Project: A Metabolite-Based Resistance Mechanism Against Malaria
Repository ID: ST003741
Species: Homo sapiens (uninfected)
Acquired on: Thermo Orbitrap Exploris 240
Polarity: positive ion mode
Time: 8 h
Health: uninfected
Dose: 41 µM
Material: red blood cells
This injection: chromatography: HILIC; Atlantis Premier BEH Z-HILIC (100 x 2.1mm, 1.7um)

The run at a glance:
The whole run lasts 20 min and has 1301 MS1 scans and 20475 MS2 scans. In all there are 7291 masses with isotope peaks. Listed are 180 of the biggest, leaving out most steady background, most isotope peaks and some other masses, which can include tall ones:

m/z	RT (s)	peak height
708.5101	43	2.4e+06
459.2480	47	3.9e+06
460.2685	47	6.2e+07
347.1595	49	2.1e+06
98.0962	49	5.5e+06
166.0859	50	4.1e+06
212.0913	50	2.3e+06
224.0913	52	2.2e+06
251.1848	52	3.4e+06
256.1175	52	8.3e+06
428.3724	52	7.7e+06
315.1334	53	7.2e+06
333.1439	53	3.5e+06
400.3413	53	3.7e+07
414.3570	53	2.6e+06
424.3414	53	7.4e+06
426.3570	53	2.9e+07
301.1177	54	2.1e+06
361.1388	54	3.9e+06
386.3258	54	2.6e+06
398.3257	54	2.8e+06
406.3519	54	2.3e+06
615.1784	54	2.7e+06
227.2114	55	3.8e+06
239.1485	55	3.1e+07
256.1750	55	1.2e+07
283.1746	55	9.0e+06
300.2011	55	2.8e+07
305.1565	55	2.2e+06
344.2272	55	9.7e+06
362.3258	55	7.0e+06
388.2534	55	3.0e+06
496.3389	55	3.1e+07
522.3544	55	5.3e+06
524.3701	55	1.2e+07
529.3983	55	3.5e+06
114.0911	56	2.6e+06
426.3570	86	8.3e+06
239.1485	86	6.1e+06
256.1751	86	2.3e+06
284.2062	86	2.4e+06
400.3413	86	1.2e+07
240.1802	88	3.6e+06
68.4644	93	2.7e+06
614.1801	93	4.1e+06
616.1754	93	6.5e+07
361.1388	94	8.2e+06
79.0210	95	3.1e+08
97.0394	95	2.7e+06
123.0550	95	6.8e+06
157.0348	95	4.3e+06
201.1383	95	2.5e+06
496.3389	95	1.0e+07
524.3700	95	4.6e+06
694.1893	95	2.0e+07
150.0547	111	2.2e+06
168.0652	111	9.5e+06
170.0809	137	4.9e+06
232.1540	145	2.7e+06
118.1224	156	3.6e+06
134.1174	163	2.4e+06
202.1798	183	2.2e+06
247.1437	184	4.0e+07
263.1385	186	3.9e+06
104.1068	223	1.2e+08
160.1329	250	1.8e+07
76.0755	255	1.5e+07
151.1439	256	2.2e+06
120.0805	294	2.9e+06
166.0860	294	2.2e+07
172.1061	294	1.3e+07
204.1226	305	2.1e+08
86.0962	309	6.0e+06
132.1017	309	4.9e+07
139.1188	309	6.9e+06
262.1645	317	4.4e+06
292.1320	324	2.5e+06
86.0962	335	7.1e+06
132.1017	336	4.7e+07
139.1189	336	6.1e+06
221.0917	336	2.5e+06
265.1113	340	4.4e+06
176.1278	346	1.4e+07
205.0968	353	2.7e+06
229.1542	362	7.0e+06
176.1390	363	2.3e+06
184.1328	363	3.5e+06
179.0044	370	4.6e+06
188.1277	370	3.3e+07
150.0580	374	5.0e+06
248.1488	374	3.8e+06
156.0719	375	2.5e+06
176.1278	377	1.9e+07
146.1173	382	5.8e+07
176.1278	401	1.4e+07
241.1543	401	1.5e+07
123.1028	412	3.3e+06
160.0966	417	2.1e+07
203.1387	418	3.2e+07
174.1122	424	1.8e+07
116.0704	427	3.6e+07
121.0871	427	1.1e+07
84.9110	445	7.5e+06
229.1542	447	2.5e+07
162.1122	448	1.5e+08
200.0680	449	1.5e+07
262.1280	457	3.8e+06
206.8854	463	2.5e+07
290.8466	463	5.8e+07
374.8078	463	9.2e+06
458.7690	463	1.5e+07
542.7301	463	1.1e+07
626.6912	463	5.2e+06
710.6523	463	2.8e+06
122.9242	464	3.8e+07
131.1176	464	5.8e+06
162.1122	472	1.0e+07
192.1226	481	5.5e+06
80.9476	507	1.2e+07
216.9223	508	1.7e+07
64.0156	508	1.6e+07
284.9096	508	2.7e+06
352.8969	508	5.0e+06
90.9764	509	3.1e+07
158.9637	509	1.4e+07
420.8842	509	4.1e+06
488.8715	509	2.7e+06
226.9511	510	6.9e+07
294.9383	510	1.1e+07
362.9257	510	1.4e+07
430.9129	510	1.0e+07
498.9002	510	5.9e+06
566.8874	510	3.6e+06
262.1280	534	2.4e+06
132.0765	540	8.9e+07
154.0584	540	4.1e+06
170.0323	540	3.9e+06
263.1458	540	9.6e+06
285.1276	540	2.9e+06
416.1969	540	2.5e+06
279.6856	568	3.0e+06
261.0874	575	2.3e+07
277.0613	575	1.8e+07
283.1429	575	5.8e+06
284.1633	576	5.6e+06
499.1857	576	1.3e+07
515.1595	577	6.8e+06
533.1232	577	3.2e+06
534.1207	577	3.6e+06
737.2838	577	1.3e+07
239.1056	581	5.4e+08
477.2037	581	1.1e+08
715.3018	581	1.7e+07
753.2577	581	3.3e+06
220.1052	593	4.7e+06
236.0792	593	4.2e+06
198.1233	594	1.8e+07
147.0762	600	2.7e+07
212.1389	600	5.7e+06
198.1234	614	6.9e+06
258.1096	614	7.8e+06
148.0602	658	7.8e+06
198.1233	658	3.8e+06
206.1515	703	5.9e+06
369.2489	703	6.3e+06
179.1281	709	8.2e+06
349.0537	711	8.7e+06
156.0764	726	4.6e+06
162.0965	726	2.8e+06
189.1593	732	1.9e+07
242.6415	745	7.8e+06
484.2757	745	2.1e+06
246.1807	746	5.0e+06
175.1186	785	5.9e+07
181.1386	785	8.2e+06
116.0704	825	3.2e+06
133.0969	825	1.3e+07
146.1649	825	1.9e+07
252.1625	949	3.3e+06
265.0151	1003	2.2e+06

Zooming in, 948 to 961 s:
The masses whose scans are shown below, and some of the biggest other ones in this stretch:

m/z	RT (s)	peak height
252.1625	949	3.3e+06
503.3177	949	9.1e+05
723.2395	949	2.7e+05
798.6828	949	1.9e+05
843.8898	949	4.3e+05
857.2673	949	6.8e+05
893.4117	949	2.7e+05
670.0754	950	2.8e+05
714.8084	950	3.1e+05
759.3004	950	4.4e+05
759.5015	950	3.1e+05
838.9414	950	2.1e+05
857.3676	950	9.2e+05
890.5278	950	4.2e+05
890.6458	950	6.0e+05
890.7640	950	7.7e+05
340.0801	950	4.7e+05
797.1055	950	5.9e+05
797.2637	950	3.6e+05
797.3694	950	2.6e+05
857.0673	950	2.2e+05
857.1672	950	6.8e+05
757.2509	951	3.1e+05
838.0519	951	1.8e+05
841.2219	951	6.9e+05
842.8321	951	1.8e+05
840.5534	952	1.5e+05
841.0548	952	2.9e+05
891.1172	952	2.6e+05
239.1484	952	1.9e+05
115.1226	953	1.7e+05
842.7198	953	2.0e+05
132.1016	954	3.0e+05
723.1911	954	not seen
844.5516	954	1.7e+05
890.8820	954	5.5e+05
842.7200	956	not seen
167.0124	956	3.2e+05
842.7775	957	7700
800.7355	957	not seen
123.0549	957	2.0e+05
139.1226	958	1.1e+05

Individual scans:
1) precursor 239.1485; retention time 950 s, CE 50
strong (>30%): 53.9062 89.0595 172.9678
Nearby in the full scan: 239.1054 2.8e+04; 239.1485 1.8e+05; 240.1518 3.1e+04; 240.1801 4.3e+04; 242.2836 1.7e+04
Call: [M+H]+ of C10H22O6; best candidate, uncertain: pentaethylene glycol, OCCOCCOCCOCCOCCO.
Structure candidates for C10H22O6 [M+H]+, most likely first: pentaethylene glycol, OCCOCCOCCOCCOCCO, p=52% | something else, p=48%
Fragment ions: 89.0595 = C4H9O2+

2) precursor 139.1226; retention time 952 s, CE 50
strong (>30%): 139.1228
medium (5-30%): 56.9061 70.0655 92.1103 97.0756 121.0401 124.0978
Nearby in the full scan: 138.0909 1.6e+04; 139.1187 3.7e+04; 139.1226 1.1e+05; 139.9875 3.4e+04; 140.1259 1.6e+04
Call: Best ion formula, uncertain: C8H15N2+.

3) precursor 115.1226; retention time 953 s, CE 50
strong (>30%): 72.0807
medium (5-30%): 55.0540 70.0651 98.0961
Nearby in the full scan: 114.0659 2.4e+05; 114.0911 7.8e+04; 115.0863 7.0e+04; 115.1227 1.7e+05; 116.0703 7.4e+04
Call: Likely formula C6H14N2 ([M+H]+, ion C6H15N2+).
Structure candidates for C6H14N2 [M+H]+, most likely first: 2,4,5-trimethylimidazolidine, CC1NC(C)C(C)N1, p=5% | 2-methyl-1,3-diazepane, CC1NCCCCN1, p=4% | N'-ethenylbutane-1,4-diamine, C=CNCCCCN, p=4% | 2-(aziridin-1-yl)-2-methylpropan-1-amine, CC(C)(CN)N1CC1, p=3% | something else, p=84%
Fragment ions: 55.0540 = C4H7+ (loss of C2H8N2) | 70.0651 = C4H8N+ (loss of C2H7N) | 72.0807 = C4H10N+ (loss of C2H5N) | 98.0961 = C6H12N+ (loss of NH3)

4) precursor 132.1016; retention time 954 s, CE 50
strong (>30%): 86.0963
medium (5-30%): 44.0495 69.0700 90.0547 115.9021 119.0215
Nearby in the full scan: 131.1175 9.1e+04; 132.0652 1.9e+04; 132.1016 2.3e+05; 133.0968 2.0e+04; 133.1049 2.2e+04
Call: Likely Leucine, CC(C)CC(N)C(=O)O or a close isomer (C6H13NO2, [M+H]+). Likely class: Carboxylic acids and derivatives.
Fragment ions: 44.0495 = C2H6N+ (loss of C4H8O2) | 69.0700 = C5H9+ (loss of CH5NO2) | 86.0963 = C5H12N+ (loss of CH2O2) | 90.0547 = C3H8NO2+ (loss of C3H6)

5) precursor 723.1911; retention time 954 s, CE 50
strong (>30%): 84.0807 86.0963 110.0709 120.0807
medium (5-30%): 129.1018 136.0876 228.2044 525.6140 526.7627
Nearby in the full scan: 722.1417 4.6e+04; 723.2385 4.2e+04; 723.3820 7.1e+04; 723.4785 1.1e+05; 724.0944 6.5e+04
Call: No annotation.

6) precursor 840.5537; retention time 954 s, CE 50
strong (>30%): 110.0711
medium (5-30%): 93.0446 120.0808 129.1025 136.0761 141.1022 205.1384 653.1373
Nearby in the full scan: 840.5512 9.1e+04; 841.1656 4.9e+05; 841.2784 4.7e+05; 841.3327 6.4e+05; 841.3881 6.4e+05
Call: Unknown. The spectrum may be mixed.

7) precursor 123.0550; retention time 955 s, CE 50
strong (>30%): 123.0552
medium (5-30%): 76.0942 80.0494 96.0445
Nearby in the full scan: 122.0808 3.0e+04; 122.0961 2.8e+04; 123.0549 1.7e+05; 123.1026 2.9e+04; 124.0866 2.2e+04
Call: [M+H]+ of C6H6N2O; best candidate, uncertain: Nicotinamide, NC(=O)c1cccnc1.
Structure candidates for C6H6N2O [M+H]+, most likely first: Nicotinamide, NC(=O)c1cccnc1, p=53% | Isonicotinamide, NC(=O)c1ccncc1, p=16% | something else, p=31%
Fragment ions: 80.0494 = C5H6N+ (loss of HNCO) | 96.0445 = C5H6NO+ (loss of HCN) | 123.0552 = C6H7N2O+ precursor

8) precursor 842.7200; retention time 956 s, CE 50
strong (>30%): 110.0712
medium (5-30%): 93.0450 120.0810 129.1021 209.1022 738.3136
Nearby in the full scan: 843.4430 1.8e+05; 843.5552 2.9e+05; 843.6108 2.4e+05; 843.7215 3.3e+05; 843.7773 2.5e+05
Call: Unassigned.

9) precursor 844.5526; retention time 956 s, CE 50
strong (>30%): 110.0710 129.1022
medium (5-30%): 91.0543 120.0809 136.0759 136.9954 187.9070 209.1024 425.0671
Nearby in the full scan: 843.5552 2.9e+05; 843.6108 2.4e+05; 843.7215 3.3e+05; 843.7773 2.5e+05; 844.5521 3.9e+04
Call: No annotation. The spectrum may be mixed.

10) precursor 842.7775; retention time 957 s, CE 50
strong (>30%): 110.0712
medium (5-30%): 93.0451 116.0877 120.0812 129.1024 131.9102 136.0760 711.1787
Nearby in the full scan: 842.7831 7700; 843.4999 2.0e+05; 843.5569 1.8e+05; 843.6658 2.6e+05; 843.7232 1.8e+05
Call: Unknown. The spectrum may be mixed.

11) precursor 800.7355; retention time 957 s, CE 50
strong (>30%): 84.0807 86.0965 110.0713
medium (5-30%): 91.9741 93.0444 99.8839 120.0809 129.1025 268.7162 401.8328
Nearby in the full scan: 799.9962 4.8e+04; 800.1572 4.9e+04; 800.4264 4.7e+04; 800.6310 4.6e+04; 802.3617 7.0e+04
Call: Not annotated.

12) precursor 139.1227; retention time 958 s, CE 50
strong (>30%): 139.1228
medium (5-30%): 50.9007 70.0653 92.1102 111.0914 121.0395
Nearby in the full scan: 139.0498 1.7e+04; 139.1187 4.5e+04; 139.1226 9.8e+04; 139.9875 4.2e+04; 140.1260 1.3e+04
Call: Best ion formula, uncertain: C8H15N2+.

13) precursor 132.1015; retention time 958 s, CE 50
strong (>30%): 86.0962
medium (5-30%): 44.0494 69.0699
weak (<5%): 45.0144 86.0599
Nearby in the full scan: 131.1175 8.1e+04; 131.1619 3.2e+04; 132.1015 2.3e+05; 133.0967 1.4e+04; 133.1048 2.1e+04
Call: Likely Leucine, CC(C)CC(N)C(=O)O or a close isomer (C6H13NO2, [M+H]+). Likely class: Carboxylic acids and derivatives.
Fragment ions: 44.0494 = C2H6N+ (loss of C4H8O2) | 69.0699 = C5H9+ (loss of CH5NO2) | 86.0962 = C5H12N+ (loss of CH2O2)

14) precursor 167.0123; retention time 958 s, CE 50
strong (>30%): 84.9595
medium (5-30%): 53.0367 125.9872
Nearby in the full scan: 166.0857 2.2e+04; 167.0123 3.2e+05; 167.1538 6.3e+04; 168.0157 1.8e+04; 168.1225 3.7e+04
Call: Reads as inorganic or metal-containing ion. This scan alone may not settle the call.

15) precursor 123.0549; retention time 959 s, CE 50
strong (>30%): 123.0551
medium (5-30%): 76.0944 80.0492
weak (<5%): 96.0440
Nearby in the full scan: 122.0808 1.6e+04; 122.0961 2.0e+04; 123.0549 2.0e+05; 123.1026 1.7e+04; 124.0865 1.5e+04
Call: Likely formula C6H6N2O ([M+H]+, ion C6H7N2O+).
Structure candidates for C6H6N2O [M+H]+, most likely first: Nicotinamide, NC(=O)c1cccnc1, p=49% | Isonicotinamide, NC(=O)c1ccncc1, p=13% | something else, p=38%
Fragment ions: 80.0492 = C5H6N+ (loss of HNCO) | 96.0440 = C5H6NO+ (loss of HCN) | 123.0551 = C6H7N2O+ precursor

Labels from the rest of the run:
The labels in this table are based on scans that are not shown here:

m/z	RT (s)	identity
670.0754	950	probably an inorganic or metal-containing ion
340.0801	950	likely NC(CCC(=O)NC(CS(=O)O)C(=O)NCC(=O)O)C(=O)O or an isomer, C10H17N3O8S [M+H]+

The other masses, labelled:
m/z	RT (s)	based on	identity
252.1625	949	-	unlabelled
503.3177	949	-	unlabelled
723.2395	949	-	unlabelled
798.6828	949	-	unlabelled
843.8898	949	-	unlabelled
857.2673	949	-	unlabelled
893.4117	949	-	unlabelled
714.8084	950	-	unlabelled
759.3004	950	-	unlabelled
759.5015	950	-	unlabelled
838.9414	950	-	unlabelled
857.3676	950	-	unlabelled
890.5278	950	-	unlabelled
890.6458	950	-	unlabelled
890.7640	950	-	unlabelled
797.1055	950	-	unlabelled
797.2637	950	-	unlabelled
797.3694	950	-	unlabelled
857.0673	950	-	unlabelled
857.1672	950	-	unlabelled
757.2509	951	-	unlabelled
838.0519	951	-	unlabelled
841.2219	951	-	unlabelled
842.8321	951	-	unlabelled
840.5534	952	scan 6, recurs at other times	unlabelled (perhaps background, or a peak's tail)
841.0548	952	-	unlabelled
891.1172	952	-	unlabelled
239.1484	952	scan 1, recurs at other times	tentatively pentaethylene glycol, C10H22O6 [M+H]+, usually a lab contaminant (perhaps background, or a peak's tail)
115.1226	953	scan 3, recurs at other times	probably C6H14N2 [M+H]+ (perhaps background, or a peak's tail)
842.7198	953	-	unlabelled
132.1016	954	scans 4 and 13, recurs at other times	likely Leucine or an isomer, C6H13NO2 [M+H]+ (perhaps background, or a peak's tail)
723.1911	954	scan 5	unlabelled
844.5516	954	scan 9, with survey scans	probably an isotope peak of 843.5554
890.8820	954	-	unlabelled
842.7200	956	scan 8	unlabelled
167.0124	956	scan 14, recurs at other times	probably an inorganic or metal-containing ion (perhaps background, or a peak's tail)
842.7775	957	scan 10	unlabelled
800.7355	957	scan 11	unlabelled
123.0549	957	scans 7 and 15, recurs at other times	tentatively Nicotinamide, C6H6N2O [M+H]+ (perhaps background, or a peak's tail)
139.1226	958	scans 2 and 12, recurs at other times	tentatively C8H15N2+ (perhaps background, or a peak's tail)